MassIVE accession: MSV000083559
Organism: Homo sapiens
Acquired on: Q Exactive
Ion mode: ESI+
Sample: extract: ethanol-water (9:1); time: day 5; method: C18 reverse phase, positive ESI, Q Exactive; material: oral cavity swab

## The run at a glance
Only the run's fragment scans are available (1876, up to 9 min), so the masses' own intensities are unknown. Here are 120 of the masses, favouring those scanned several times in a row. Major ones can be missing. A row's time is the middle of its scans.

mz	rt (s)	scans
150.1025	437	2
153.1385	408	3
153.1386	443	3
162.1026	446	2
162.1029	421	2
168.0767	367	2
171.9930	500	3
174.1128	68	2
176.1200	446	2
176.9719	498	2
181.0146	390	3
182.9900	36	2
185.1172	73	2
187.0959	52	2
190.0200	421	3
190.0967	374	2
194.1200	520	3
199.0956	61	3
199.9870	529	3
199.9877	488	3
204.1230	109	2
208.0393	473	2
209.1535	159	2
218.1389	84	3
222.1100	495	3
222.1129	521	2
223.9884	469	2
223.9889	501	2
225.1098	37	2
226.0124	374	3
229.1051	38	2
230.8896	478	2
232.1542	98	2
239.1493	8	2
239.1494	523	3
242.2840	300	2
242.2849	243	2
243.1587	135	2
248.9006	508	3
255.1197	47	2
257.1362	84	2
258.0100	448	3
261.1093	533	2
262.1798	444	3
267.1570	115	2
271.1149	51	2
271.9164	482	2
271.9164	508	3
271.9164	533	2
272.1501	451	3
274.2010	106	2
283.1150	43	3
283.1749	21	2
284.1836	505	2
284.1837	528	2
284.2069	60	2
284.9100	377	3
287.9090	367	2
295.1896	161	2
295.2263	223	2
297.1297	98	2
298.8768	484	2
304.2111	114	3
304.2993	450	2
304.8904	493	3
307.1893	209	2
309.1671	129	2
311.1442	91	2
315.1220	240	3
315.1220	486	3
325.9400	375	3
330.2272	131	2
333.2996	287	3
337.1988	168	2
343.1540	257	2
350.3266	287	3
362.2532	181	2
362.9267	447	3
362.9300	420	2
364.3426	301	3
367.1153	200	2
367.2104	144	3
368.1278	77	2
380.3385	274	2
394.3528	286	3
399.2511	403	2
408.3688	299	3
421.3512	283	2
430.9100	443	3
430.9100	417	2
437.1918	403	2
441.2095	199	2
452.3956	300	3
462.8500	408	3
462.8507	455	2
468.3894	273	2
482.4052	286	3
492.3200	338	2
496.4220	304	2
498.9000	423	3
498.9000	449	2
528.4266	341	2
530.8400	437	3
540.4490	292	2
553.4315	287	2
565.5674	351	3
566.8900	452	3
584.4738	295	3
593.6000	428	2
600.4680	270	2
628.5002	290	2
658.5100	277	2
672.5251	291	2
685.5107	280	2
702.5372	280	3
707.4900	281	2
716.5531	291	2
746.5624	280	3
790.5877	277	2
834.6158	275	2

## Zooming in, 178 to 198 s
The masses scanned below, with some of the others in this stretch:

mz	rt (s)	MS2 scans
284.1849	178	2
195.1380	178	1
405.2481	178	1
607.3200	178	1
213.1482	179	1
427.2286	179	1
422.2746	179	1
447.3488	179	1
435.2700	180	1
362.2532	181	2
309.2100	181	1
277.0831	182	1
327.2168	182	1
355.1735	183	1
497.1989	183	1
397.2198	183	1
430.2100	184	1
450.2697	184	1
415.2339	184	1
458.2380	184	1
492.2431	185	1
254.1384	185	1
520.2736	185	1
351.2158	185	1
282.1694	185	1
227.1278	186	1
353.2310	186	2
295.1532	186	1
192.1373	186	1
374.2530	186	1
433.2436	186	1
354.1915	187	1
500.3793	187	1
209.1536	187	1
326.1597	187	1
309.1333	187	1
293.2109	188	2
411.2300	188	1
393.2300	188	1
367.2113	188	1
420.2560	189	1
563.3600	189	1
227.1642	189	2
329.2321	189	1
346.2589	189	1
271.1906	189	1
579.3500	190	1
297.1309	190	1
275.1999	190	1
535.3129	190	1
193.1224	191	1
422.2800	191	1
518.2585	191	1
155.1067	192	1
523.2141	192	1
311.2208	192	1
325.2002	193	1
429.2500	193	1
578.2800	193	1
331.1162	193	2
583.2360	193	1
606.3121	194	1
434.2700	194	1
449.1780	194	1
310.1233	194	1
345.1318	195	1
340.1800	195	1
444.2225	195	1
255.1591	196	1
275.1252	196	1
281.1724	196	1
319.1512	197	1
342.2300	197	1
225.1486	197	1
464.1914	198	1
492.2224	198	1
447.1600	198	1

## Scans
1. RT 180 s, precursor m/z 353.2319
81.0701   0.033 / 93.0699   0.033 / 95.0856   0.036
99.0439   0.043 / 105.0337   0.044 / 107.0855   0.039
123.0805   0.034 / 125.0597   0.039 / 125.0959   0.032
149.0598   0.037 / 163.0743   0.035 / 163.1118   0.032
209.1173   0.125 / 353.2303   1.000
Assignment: The ion is C20H33O5+. Another ion of the same compound would help confirm this.
Peak assignments:
m/z 81.0701 C6H9+
m/z 93.0699 C7H9+
m/z 95.0856 C7H11+
m/z 99.0439 C5H7O2+
m/z 105.0337 C7H5O+
m/z 107.0855 C8H11+
m/z 123.0805 C8H11O+
m/z 125.0597 C7H9O2+
m/z 125.0959 C8H13O+
m/z 149.0598 C9H9O2+
m/z 163.1118 C11H15O+
m/z 209.1173 C12H17O3+
m/z 353.2303 C20H33O5+ (precursor)

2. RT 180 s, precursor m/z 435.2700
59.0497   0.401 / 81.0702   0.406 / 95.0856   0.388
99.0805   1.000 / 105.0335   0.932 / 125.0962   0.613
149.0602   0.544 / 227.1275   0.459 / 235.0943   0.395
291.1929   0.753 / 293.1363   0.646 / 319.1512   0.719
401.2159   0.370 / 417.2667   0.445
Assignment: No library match. Candidate ion formulas, none certain: C20H39N2O8+ 0.12. Small ions: 95.0856 C7H11+, 81.0702 C6H9+, 59.0497 C3H7O+.

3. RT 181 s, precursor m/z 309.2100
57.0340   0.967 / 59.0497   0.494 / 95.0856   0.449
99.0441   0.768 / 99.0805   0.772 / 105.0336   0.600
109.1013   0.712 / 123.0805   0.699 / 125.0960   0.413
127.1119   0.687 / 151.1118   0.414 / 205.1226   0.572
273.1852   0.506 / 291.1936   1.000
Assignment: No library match. No confident formula. Small ions: 109.1013 C8H13+, 95.0856 C7H11+, 59.0497 C3H7O+, 57.0340 C3H5O+.

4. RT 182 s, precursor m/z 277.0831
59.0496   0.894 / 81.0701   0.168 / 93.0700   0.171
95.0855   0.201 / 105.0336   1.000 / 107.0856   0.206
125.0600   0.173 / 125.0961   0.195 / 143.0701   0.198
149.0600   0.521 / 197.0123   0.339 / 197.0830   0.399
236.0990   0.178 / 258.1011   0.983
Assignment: Tentative composition C13H18KO4+. Another ion of the same compound would help confirm this.
Peak assignments:
m/z 59.0496 C3H7O+
m/z 81.0701 C6H9+
m/z 93.0700 C7H9+
m/z 95.0855 C7H11+
m/z 105.0336 C7H5O+
m/z 107.0856 C8H11+
m/z 125.0600 C7H9O2+
m/z 125.0961 C8H13O+
m/z 143.0701 C7H11O3+
m/z 149.0600 C9H9O2+

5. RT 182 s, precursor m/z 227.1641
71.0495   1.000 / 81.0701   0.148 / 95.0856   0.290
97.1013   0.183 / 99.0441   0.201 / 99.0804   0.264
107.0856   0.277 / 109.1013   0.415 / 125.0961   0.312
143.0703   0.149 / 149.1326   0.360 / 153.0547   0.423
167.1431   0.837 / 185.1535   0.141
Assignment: Ion C13H23O3+, likely [M+H]+ of C13H22O3; structure open.
Peak assignments:
m/z 71.0495 C4H7O+
m/z 81.0701 C6H9+
m/z 95.0856 C7H11+
m/z 97.1013 C7H13+
m/z 99.0441 C5H7O2+
m/z 99.0804 C6H11O+
m/z 107.0856 C8H11+
m/z 109.1013 C8H13+
m/z 125.0961 C8H13O+
m/z 143.0703 C7H11O3+ (C6H12 lost)
m/z 149.1326 C11H17+ (C2H6O3 lost)
m/z 167.1431 C11H19O+ (C2H4O2 lost)
m/z 185.1535 C11H21O2+ (C2H2O lost)

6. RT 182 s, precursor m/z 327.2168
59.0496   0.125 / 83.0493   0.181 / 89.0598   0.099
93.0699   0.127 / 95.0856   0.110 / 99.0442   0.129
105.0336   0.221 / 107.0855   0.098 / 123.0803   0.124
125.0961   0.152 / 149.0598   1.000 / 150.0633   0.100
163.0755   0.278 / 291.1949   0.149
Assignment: The ion is C18H31O5+.
Peak assignments:
m/z 59.0496 C3H7O+
m/z 83.0493 C5H7O+
m/z 93.0699 C7H9+
m/z 95.0856 C7H11+
m/z 99.0442 C5H7O2+
m/z 105.0336 C7H5O+
m/z 107.0855 C8H11+
m/z 123.0803 C8H11O+
m/z 125.0961 C8H13O+
m/z 149.0598 C9H9O2+
m/z 163.0755 C10H11O2+
m/z 291.1949 C18H27O3+ (2 H2O lost)

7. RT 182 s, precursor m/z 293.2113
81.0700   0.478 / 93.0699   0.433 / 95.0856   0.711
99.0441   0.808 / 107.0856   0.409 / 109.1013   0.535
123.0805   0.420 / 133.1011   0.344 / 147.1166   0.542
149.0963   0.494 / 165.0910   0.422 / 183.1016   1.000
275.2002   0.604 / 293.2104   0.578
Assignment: The ion is C18H29O3+.
Peak assignments:
m/z 81.0700 C6H9+
m/z 93.0699 C7H9+
m/z 95.0856 C7H11+
m/z 99.0441 C5H7O2+
m/z 107.0856 C8H11+
m/z 109.1013 C8H13+
m/z 123.0805 C8H11O+
m/z 133.1011 C10H13+
m/z 147.1166 C11H15+
m/z 149.0963 C10H13O+
m/z 165.0910 C10H13O2+
m/z 183.1016 C10H15O3+
m/z 275.2002 C18H27O2+ (H2O lost)
m/z 293.2104 C18H29O3+ (precursor)

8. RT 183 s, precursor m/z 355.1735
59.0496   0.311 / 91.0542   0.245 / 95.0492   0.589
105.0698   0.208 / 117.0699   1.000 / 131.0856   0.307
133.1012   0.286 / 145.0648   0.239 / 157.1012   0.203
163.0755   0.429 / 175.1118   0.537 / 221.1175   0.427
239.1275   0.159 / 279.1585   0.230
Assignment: Ion C18H27O7+, likely [M+H]+ of C18H26O7; structure open.
Peak assignments:
m/z 59.0496 C3H7O+
m/z 91.0542 C7H7+
m/z 95.0492 C6H7O+
m/z 105.0698 C8H9+
m/z 117.0699 C9H9+
m/z 131.0856 C10H11+
m/z 133.1012 C10H13+
m/z 145.0648 C10H9O+
m/z 157.1012 C12H13+
m/z 163.0755 C10H11O2+
m/z 175.1118 C12H15O+
m/z 221.1175 C13H17O3+
m/z 239.1275 C13H19O4+
m/z 279.1585 C16H23O4+ (C2H4O3 lost)

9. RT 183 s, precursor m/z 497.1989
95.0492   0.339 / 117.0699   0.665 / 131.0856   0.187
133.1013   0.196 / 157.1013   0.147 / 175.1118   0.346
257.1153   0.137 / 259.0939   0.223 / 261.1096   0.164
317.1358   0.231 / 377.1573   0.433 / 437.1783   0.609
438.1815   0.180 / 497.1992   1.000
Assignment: Ion C22H34NaO11+, likely [M+Na]+ of C22H34O11; structure open.
Peak assignments:
m/z 95.0492 C6H7O+
m/z 117.0699 C9H9+
m/z 131.0856 C10H11+
m/z 133.1013 C10H13+
m/z 157.1013 C12H13+
m/z 175.1118 C12H15O+
m/z 257.1153 C14H18NaO3+
m/z 259.0939 C13H16NaO4+
m/z 261.1096 C13H18NaO4+
m/z 317.1358 C16H22NaO5+
m/z 437.1783 C20H30NaO9+ (C2H4O2 lost)
m/z 497.1992 C22H34NaO11+ (precursor)

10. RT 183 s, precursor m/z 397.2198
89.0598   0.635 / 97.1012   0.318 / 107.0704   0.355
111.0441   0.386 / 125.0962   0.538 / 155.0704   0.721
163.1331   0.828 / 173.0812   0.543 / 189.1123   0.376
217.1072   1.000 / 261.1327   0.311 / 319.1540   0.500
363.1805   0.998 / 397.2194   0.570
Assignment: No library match. Candidate ion formulas, none certain: C21H33O7+ 0.21. Small ions: 163.1331 C8H19O3+, 107.0704 C4H11O3+, 97.1012 C7H13+, 89.0598 C4H9O2+.

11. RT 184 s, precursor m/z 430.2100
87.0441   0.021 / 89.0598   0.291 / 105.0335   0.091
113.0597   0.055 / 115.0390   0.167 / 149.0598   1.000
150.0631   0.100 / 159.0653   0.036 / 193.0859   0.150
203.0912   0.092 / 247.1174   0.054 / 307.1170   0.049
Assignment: Ion C20H32NO9+, likely [M+NH4]+ of C20H28O9; structure open.
Chance of each structure for C20H28O9 [M+NH4]+:
O=C(CCCC(=O)OCCOCCOC(=O)c1ccccc1)OCCOCCO (in silico) (0.12)
other (0.88)
Peak assignments:
m/z 89.0598 C4H9O2+
m/z 105.0335 C7H5O+
m/z 113.0597 C6H9O2+
m/z 115.0390 C5H7O3+
m/z 149.0598 C9H9O2+
m/z 193.0859 C11H13O3+
m/z 203.0912 C9H15O5+
m/z 247.1174 C11H19O6+

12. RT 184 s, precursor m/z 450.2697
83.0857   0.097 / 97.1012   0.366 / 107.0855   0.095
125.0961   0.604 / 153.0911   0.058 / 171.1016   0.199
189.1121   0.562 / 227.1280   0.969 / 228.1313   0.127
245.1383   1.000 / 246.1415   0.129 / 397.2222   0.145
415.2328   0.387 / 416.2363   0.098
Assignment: Tentative composition C21H40NO9+.
Peak assignments:
m/z 83.0857 C6H11+
m/z 97.1012 C7H13+
m/z 107.0855 C8H11+
m/z 125.0961 C8H13O+
m/z 153.0911 C9H13O2+
m/z 171.1016 C9H15O3+
m/z 189.1121 C9H17O4+
m/z 227.1280 C12H19O4+
m/z 245.1383 C12H21O5+
m/z 397.2222 C21H33O7+ (2 H2O + NH3 lost)
m/z 415.2328 C21H35O8+ (H2O + NH3 lost)

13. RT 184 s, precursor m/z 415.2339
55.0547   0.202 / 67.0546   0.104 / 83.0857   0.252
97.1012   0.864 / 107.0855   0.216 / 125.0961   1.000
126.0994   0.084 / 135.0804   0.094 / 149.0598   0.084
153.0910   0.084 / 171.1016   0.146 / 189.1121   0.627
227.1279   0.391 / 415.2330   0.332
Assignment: The ion is C21H35O8+.
Peak assignments:
m/z 55.0547 C4H7+
m/z 67.0546 C5H7+
m/z 83.0857 C6H11+
m/z 97.1012 C7H13+
m/z 107.0855 C8H11+
m/z 125.0961 C8H13O+
m/z 135.0804 C9H11O+
m/z 149.0598 C9H9O2+
m/z 153.0910 C9H13O2+
m/z 171.1016 C9H15O3+
m/z 189.1121 C9H17O4+
m/z 227.1279 C12H19O4+
m/z 415.2330 C21H35O8+ (precursor)

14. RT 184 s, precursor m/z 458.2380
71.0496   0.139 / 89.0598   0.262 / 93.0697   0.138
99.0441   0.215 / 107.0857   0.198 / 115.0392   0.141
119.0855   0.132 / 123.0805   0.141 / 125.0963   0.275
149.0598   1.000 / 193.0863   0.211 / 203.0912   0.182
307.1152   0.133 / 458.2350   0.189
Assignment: Ion C22H36NO9+, likely [M+NH4]+ of C22H32O9; structure open.
Peak assignments:
m/z 71.0496 C4H7O+
m/z 89.0598 C4H9O2+
m/z 93.0697 C7H9+
m/z 99.0441 C5H7O2+
m/z 107.0857 C8H11+
m/z 115.0392 C5H7O3+
m/z 119.0855 C9H11+
m/z 123.0805 C8H11O+
m/z 125.0963 C8H13O+
m/z 149.0598 C9H9O2+
m/z 193.0863 C11H13O3+
m/z 203.0912 C9H15O5+
m/z 458.2350 C22H36NO9+ (precursor)

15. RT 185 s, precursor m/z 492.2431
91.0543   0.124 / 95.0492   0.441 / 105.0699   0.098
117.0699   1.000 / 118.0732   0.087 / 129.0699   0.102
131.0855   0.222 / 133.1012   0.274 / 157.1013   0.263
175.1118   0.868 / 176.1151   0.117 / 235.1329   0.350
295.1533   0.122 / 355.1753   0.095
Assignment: Appears at about the same time as scan 9, and together they fit one molecule, C22H34O11, as [M+Na]+ there and [M+NH4]+ here. The ion is then C22H38NO11+.
Peak assignments:
m/z 91.0543 C7H7+
m/z 95.0492 C6H7O+
m/z 105.0699 C8H9+
m/z 117.0699 C9H9+
m/z 129.0699 C10H9+
m/z 131.0855 C10H11+
m/z 133.1012 C10H13+
m/z 157.1013 C12H13+
m/z 175.1118 C12H15O+
m/z 235.1329 C14H19O3+
m/z 295.1533 C16H23O5+
m/z 355.1753 C18H27O7+

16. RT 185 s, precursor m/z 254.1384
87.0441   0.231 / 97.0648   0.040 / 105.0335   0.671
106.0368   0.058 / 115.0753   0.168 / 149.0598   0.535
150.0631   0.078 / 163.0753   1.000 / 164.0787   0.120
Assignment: Ion C13H20NO4+, likely [M+NH4]+ of C13H16O4; structure open.
Peak assignments:
m/z 87.0441 C4H7O2+
m/z 97.0648 C6H9O+
m/z 105.0335 C7H5O+
m/z 115.0753 C6H11O2+
m/z 149.0598 C9H9O2+
m/z 163.0753 C10H11O2+ (C3H9NO2 lost)

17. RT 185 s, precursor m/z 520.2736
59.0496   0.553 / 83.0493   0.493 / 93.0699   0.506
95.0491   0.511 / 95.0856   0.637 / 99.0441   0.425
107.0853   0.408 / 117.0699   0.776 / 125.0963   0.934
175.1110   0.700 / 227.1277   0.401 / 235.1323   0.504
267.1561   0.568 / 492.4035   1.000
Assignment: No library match. No confident formula. Small ions: 117.0699 C9H9+, 107.0853 C8H11+, 95.0856 C7H11+, 93.0699 C7H9+, 59.0496 C3H7O+.

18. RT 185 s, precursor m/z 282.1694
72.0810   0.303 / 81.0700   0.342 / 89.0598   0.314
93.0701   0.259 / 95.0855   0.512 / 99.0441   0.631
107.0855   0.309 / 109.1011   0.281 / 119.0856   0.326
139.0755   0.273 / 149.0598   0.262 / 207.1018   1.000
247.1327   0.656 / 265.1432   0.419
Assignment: The ion is C15H24NO4+.
Peak assignments:
m/z 81.0700 C6H9+
m/z 93.0701 C7H9+
m/z 95.0855 C7H11+
m/z 99.0441 C5H7O2+
m/z 107.0855 C8H11+
m/z 109.1011 C8H13+
m/z 119.0856 C9H11+
m/z 139.0755 C8H11O2+
m/z 149.0598 C9H9O2+
m/z 207.1018 C12H15O3+ (C3H9NO lost)
m/z 247.1327 C15H19O3+ (H2O + NH3 lost)
m/z 265.1432 C15H21O4+ (NH3 lost)

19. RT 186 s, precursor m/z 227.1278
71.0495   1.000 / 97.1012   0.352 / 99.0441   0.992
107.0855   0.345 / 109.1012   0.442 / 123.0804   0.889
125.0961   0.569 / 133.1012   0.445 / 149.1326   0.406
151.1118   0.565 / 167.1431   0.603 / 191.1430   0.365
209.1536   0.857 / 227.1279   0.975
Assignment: The ion is C12H19O4+. Possibly formed in the source.
Peak assignments:
m/z 71.0495 C4H7O+
m/z 97.1012 C7H13+
m/z 99.0441 C5H7O2+
m/z 107.0855 C8H11+
m/z 109.1012 C8H13+
m/z 123.0804 C8H11O+
m/z 125.0961 C8H13O+
m/z 133.1012 C10H13+ (C2H6O4 lost)
m/z 149.1326 C11H17+ (CH2O4 lost)
m/z 151.1118 C10H15O+ (C2H4O3 lost)
m/z 227.1279 C12H19O4+ (precursor)

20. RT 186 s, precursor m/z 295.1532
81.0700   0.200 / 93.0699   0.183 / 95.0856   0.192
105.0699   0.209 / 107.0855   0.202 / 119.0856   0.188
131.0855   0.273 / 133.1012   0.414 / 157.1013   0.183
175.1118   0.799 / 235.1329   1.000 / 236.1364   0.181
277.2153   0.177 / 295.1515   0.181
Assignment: Ion C16H23O5+, likely [M+H]+ of C16H22O5; structure open.
Peak assignments:
m/z 81.0700 C6H9+
m/z 93.0699 C7H9+
m/z 95.0856 C7H11+
m/z 105.0699 C8H9+
m/z 107.0855 C8H11+
m/z 119.0856 C9H11+
m/z 131.0855 C10H11+
m/z 133.1012 C10H13+
m/z 157.1013 C12H13+
m/z 175.1118 C12H15O+
m/z 235.1329 C14H19O3+ (C2H4O2 lost)
m/z 295.1515 C16H23O5+ (precursor)

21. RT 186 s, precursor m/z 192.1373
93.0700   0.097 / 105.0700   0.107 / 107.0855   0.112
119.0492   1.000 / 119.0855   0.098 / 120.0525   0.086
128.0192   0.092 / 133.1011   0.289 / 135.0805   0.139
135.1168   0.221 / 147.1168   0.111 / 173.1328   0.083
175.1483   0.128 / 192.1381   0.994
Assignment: The ion is C12H18NO+.
Peak assignments:
m/z 93.0700 C7H9+ (C5H9NO lost)
m/z 105.0700 C8H9+ (C4H9NO lost)
m/z 107.0855 C8H11+ (C4H7NO lost)
m/z 119.0492 C8H7O+ (C4H11N lost)
m/z 119.0855 C9H11+ (C3H7NO lost)
m/z 133.1011 C10H13+ (C2H5NO lost)
m/z 135.0805 C9H11O+ (C3H7N lost)
m/z 135.1168 C10H15+ (C2H3NO lost)
m/z 147.1168 C11H15+ (CH3NO lost)
m/z 192.1381 C12H18NO+ (precursor)

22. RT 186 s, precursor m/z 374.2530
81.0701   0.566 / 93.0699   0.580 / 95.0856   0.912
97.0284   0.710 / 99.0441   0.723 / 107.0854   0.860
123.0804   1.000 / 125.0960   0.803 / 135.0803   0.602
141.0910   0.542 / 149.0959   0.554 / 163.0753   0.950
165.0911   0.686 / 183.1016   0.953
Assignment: Ion C19H36NO6+, likely [M+NH4]+ of C19H32O6; structure open. A better scan would help confirm this.
Peak assignments:
m/z 81.0701 C6H9+
m/z 93.0699 C7H9+
m/z 95.0856 C7H11+
m/z 97.0284 C5H5O2+
m/z 99.0441 C5H7O2+
m/z 107.0854 C8H11+
m/z 123.0804 C8H11O+
m/z 125.0960 C8H13O+
m/z 135.0803 C9H11O+
m/z 141.0910 C8H13O2+
m/z 149.0959 C10H13O+
m/z 163.0753 C10H11O2+
m/z 165.0911 C10H13O2+
m/z 183.1016 C10H15O3+

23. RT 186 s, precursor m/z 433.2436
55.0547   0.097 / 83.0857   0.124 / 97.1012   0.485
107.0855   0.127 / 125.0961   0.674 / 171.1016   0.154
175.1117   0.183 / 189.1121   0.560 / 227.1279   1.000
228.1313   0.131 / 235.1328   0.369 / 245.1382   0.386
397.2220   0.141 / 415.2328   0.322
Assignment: Tentative composition C21H37O9+.
Peak assignments:
m/z 55.0547 C4H7+
m/z 83.0857 C6H11+
m/z 97.1012 C7H13+
m/z 107.0855 C8H11+
m/z 125.0961 C8H13O+
m/z 171.1016 C9H15O3+
m/z 175.1117 C12H15O+
m/z 189.1121 C9H17O4+
m/z 227.1279 C12H19O4+
m/z 235.1328 C14H19O3+
m/z 245.1382 C12H21O5+
m/z 397.2220 C21H33O7+ (2 H2O lost)
m/z 415.2328 C21H35O8+ (H2O lost)

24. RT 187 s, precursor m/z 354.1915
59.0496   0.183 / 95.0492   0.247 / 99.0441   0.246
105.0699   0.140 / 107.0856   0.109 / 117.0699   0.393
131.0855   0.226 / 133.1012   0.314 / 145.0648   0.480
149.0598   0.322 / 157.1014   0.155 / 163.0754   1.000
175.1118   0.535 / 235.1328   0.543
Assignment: Tentative composition C16H29NNaO6+. Another ion of the same compound would help confirm this.
Peak assignments:
m/z 59.0496 C3H7O+
m/z 95.0492 C6H7O+
m/z 99.0441 C5H7O2+
m/z 105.0699 C8H9+
m/z 107.0856 C8H11+
m/z 117.0699 C9H9+
m/z 131.0855 C10H11+
m/z 133.1012 C10H13+
m/z 145.0648 C10H9O+
m/z 149.0598 C9H9O2+
m/z 157.1014 C12H13+
m/z 163.0754 C10H11O2+
m/z 175.1118 C12H15O+
m/z 235.1328 C14H19O3+

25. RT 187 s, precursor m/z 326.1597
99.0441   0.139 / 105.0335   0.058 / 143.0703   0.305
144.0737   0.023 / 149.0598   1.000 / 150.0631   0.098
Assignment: Ion C16H24NO6+, likely [M+NH4]+ of C16H20O6; structure open.
Chance of each structure for C16H20O6 [M+NH4]+:
CC(=O)CCC(=O)OCCOCCOC(=O)c1ccccc1 (in silico) (0.20)
other (0.80)
Peak assignments:
m/z 99.0441 C5H7O2+
m/z 105.0335 C7H5O+
m/z 143.0703 C7H11O3+
m/z 149.0598 C9H9O2+

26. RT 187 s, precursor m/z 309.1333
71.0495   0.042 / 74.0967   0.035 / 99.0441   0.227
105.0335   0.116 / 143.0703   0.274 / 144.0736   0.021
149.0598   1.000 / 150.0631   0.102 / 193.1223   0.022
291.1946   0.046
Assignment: Appears at about the same time as scan 25, and the two masses fit one molecule, C16H20O6, as [M+NH4]+ there and [M+H]+ here. The ion is then C16H21O6+.
Chance of each structure for C16H20O6 [M+H]+:
CC(=O)CCC(=O)OCCOCCOC(=O)c1ccccc1 (in silico) (0.21)
other (0.79)
Peak assignments:
m/z 71.0495 C4H7O+
m/z 99.0441 C5H7O2+
m/z 105.0335 C7H5O+
m/z 143.0703 C7H11O3+
m/z 149.0598 C9H9O2+

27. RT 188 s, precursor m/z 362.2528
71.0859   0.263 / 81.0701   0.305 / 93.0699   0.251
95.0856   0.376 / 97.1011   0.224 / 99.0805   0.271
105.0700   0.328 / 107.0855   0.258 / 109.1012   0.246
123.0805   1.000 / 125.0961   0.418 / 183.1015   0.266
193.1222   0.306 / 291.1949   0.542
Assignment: Ion C18H36NO6+, likely [M+NH4]+ of C18H32O6; structure open.
Peak assignments:
m/z 71.0859 C5H11+
m/z 81.0701 C6H9+
m/z 93.0699 C7H9+
m/z 95.0856 C7H11+
m/z 97.1011 C7H13+
m/z 99.0805 C6H11O+
m/z 105.0700 C8H9+
m/z 107.0855 C8H11+
m/z 109.1012 C8H13+
m/z 123.0805 C8H11O+
m/z 125.0961 C8H13O+
m/z 183.1015 C10H15O3+
m/z 193.1222 C12H17O2+
m/z 291.1949 C18H27O3+

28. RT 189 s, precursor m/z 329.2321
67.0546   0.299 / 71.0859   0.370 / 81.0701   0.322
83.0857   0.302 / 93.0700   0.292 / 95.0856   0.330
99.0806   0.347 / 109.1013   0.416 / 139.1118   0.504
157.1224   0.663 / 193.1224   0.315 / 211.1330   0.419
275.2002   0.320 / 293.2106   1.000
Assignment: Ion C18H33O5+, likely [M+H]+ of C18H32O5; structure open.
Peak assignments:
m/z 67.0546 C5H7+
m/z 71.0859 C5H11+
m/z 81.0701 C6H9+
m/z 83.0857 C6H11+
m/z 93.0700 C7H9+
m/z 95.0856 C7H11+
m/z 99.0806 C6H11O+
m/z 109.1013 C8H13+
m/z 139.1118 C9H15O+
m/z 157.1224 C9H17O2+
m/z 211.1330 C12H19O3+
m/z 275.2002 C18H27O2+ (3 H2O lost)
m/z 293.2106 C18H29O3+ (2 H2O lost)

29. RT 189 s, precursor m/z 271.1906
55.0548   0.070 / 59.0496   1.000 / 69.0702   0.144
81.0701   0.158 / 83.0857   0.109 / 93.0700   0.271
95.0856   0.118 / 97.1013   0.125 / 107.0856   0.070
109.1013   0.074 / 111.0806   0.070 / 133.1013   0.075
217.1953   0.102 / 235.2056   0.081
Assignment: Ion C15H27O4+, likely [M+H]+ of C15H26O4; structure open.
Peak assignments:
m/z 55.0548 C4H7+
m/z 59.0496 C3H7O+
m/z 69.0702 C5H9+
m/z 81.0701 C6H9+
m/z 83.0857 C6H11+
m/z 93.0700 C7H9+
m/z 95.0856 C7H11+
m/z 97.1013 C7H13+
m/z 107.0856 C8H11+
m/z 109.1013 C8H13+
m/z 111.0806 C7H11O+
m/z 133.1013 C10H13+

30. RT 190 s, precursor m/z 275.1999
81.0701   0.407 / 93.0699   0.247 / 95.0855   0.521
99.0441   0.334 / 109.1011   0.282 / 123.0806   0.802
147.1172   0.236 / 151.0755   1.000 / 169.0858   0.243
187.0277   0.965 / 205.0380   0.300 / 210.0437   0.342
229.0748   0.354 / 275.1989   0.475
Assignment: The ion is C18H27O2+.
Peak assignments:
m/z 81.0701 C6H9+
m/z 93.0699 C7H9+
m/z 95.0855 C7H11+
m/z 99.0441 C5H7O2+
m/z 109.1011 C8H13+
m/z 123.0806 C8H11O+
m/z 147.1172 C11H15+
m/z 151.0755 C9H11O2+
m/z 275.1989 C18H27O2+ (precursor)

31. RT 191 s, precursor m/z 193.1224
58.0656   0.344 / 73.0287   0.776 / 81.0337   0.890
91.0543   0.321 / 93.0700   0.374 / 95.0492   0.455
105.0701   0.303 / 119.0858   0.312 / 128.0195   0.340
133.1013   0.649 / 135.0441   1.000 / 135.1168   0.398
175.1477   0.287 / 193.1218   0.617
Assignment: The ion is C12H17O2+.
Peak assignments:
m/z 73.0287 C3H5O2+
m/z 81.0337 C5H5O+
m/z 91.0543 C7H7+
m/z 93.0700 C7H9+
m/z 95.0492 C6H7O+ (C6H10O lost)
m/z 105.0701 C8H9+ (C4H8O2 lost)
m/z 119.0858 C9H11+ (C3H6O2 lost)
m/z 133.1013 C10H13+ (C2H4O2 lost)
m/z 135.0441 C8H7O2+ (C4H10 lost)
m/z 135.1168 C10H15+ (C2H2O2 lost)
m/z 193.1218 C12H17O2+ (precursor)

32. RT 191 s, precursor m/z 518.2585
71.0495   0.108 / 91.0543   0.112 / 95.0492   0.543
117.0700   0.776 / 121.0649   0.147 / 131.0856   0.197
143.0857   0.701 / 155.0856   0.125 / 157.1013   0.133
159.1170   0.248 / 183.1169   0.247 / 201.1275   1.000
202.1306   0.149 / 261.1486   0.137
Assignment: Ion C24H40NO11+, likely [M+NH4]+ of C24H36O11; structure open.
Peak assignments:
m/z 71.0495 C4H7O+
m/z 91.0543 C7H7+
m/z 95.0492 C6H7O+
m/z 117.0700 C9H9+
m/z 121.0649 C8H9O+
m/z 131.0856 C10H11+
m/z 143.0857 C11H11+
m/z 155.0856 C12H11+
m/z 157.1013 C12H13+
m/z 159.1170 C12H15+
m/z 183.1169 C14H15+
m/z 201.1275 C14H17O+
m/z 261.1486 C16H21O3+

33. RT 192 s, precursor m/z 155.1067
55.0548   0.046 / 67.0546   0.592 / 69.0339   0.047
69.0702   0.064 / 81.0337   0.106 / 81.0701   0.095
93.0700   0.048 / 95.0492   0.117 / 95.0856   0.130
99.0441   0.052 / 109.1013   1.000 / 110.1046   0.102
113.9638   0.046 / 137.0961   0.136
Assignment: The ion is C9H15O2+.
Peak assignments:
m/z 55.0548 C4H7+
m/z 67.0546 C5H7+ (C4H8O2 lost)
m/z 69.0339 C4H5O+ (C5H10O lost)
m/z 69.0702 C5H9+ (C4H6O2 lost)
m/z 81.0337 C5H5O+ (C4H10O lost)
m/z 81.0701 C6H9+ (C3H6O2 lost)
m/z 93.0700 C7H9+ (C2H6O2 lost)
m/z 95.0492 C6H7O+ (C3H8O lost)
m/z 95.0856 C7H11+ (C2H4O2 lost)
m/z 99.0441 C5H7O2+ (C4H8 lost)
m/z 109.1013 C8H13+ (CH2O2 lost)
m/z 137.0961 C9H13O+ (H2O lost)

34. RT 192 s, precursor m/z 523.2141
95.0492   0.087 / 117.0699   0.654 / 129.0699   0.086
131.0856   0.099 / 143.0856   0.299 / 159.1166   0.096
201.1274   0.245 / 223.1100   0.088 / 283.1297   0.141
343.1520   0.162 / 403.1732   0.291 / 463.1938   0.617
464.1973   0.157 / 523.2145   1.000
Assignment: Appears at about the same time as scan 32, and the two masses fit one molecule, C24H36O11, as [M+NH4]+ there and [M+Na]+ here. So this ion is probably C24H36NaO11+.
Peak assignments:
m/z 95.0492 C6H7O+
m/z 117.0699 C9H9+
m/z 129.0699 C10H9+
m/z 131.0856 C10H11+
m/z 143.0856 C11H11+
m/z 159.1166 C12H15+
m/z 201.1274 C14H17O+
m/z 223.1100 C14H16NaO+
m/z 283.1297 C16H20NaO3+
m/z 343.1520 C18H24NaO5+
m/z 463.1938 C22H32NaO9+ (C2H4O2 lost)
m/z 523.2145 C24H36NaO11+ (precursor)

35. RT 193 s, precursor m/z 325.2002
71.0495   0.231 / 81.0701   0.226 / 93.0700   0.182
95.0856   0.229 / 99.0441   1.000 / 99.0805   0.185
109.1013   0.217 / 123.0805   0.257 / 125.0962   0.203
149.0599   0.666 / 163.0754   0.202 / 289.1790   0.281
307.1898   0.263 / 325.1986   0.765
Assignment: The ion is C18H29O5+.
Peak assignments:
m/z 71.0495 C4H7O+
m/z 81.0701 C6H9+
m/z 93.0700 C7H9+
m/z 95.0856 C7H11+
m/z 99.0441 C5H7O2+
m/z 99.0805 C6H11O+
m/z 109.1013 C8H13+
m/z 123.0805 C8H11O+
m/z 125.0962 C8H13O+
m/z 149.0599 C9H9O2+
m/z 163.0754 C10H11O2+
m/z 289.1790 C18H25O3+ (2 H2O lost)
m/z 307.1898 C18H27O4+ (H2O lost)
m/z 325.1986 C18H29O5+ (precursor)

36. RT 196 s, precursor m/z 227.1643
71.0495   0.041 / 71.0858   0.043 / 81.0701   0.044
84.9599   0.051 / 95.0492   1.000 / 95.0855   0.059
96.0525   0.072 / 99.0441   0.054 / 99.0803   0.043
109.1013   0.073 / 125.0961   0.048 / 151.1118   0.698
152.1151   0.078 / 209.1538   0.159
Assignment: The ion is C13H23O3+.
Peak assignments:
m/z 71.0495 C4H7O+
m/z 71.0858 C5H11+
m/z 81.0701 C6H9+
m/z 95.0492 C6H7O+
m/z 95.0855 C7H11+
m/z 99.0441 C5H7O2+
m/z 99.0803 C6H11O+
m/z 109.1013 C8H13+
m/z 125.0961 C8H13O+
m/z 151.1118 C10H15O+ (C3H8O2 lost)
m/z 209.1538 C13H21O2+ (H2O lost)

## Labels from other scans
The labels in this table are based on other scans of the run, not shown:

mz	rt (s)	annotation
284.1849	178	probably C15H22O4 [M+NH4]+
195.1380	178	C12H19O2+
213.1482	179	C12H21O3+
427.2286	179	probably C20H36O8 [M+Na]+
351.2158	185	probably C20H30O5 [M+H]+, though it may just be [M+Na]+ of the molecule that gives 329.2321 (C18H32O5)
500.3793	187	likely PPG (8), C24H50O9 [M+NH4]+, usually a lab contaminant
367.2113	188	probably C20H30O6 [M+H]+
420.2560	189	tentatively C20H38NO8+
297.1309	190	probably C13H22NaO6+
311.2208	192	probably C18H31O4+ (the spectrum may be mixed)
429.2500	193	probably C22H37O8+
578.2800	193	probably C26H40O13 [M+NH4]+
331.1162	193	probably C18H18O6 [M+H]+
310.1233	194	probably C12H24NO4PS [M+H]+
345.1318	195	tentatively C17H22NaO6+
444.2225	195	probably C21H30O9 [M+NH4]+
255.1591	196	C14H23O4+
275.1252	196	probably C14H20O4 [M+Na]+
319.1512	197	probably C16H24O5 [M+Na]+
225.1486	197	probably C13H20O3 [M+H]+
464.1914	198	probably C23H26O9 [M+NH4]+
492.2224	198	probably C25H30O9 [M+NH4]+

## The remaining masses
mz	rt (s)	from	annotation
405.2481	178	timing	probably [M+H]+ of the molecule that gives 427.2286 (C20H36O8)
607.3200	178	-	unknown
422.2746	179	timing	probably [M+NH4]+ of the molecule that gives 427.2286 (C20H36O8)
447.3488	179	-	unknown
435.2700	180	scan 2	unknown
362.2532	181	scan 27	probably C18H32O6 [M+NH4]+
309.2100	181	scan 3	unknown
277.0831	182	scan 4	tentatively C13H18KO4+
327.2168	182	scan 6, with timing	probably [M+H-H2O]+ of the molecule that gives 362.2532 (C18H32O6)
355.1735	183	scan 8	probably C18H26O7 [M+H]+
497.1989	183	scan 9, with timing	probably [M+Na]+ of the molecule that gives 492.2431 (C22H34O11)
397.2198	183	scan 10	unknown
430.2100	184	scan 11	probably C20H28O9 [M+NH4]+
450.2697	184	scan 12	tentatively C21H40NO9+
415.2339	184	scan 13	C21H35O8+
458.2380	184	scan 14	probably C22H32O9 [M+NH4]+
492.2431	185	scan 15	probably C22H34O11 [M+NH4]+
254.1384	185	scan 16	probably C13H16O4 [M+NH4]+
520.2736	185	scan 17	unknown
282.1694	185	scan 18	C15H24NO4+
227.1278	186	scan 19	C12H19O4+
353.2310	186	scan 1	probably C20H33O5+
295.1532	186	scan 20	probably C16H22O5 [M+H]+
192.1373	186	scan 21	C12H18NO+
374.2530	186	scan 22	probably C19H32O6 [M+NH4]+
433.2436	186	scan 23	tentatively C21H37O9+
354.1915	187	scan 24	tentatively C16H29NNaO6+
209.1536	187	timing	probably [M+H-H2O]+ of the molecule that gives 227.1642 (C13H22O3)
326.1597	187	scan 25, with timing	probably [M+NH4]+ of the molecule that gives 309.1333 (C16H20O6)
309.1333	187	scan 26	probably C16H20O6 [M+H]+
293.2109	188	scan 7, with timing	probably [M+H-2H2O]+ of the molecule that gives 329.2321 (C18H32O5)
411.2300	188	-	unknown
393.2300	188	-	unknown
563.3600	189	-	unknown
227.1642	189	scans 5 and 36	probably C13H22O3 [M+H]+
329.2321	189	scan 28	probably C18H32O5 [M+H]+
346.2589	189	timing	probably [M+NH4]+ of the molecule that gives 329.2321 (C18H32O5)
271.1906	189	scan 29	probably C15H26O4 [M+H]+
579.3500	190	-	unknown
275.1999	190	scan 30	C18H27O2+
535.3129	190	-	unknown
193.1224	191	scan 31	C12H17O2+
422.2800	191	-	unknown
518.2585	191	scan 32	probably C24H36O11 [M+NH4]+
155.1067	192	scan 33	C9H15O2+
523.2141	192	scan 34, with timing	probably [M+Na]+ of the molecule that gives 518.2585 (C24H36O11)
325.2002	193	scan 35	C18H29O5+
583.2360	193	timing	probably [M+Na]+ of the molecule that gives 578.2800 (C26H40O13)
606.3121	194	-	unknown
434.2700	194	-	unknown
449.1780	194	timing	probably [M+Na]+ of the molecule that gives 444.2225 (C21H30O9)
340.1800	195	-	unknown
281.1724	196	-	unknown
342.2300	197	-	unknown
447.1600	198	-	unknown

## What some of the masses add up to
- At 179 s, 3 masses probably come from one molecule, C20H36O8: 427.2286 [M+Na]+, 405.2481 [M+H]+ and 422.2746 [M+NH4]+.
- At 181 s, 2 masses probably come from one molecule, C18H32O6: 362.2532 [M+NH4]+ and 327.2168 [M+H-H2O]+.
- At 185 s, 2 masses probably come from one molecule, C22H34O11: 492.2431 [M+NH4]+ and 497.1989 [M+Na]+.
- At 187 s, 2 masses probably come from one molecule, C16H20O6: 309.1333 [M+H]+ and 326.1597 [M+NH4]+.
- At 189 s, 2 masses probably come from one molecule, C13H22O3: 227.1642 [M+H]+ and 209.1536 [M+H-H2O]+.
- At 189 s, 3 masses probably come from one molecule, C18H32O5: 329.2321 [M+H]+, 346.2589 [M+NH4]+ and 293.2109 [M+H-2H2O]+.
- At 191 s, 2 masses probably come from one molecule, C24H36O11: 518.2585 [M+NH4]+ and 523.2141 [M+Na]+.
- At 193 s, 2 masses probably come from one molecule, C26H40O13: 578.2800 [M+NH4]+ and 583.2360 [M+Na]+.
- At 195 s, 2 masses probably come from one molecule, C21H30O9: 444.2225 [M+NH4]+ and 449.1780 [M+Na]+.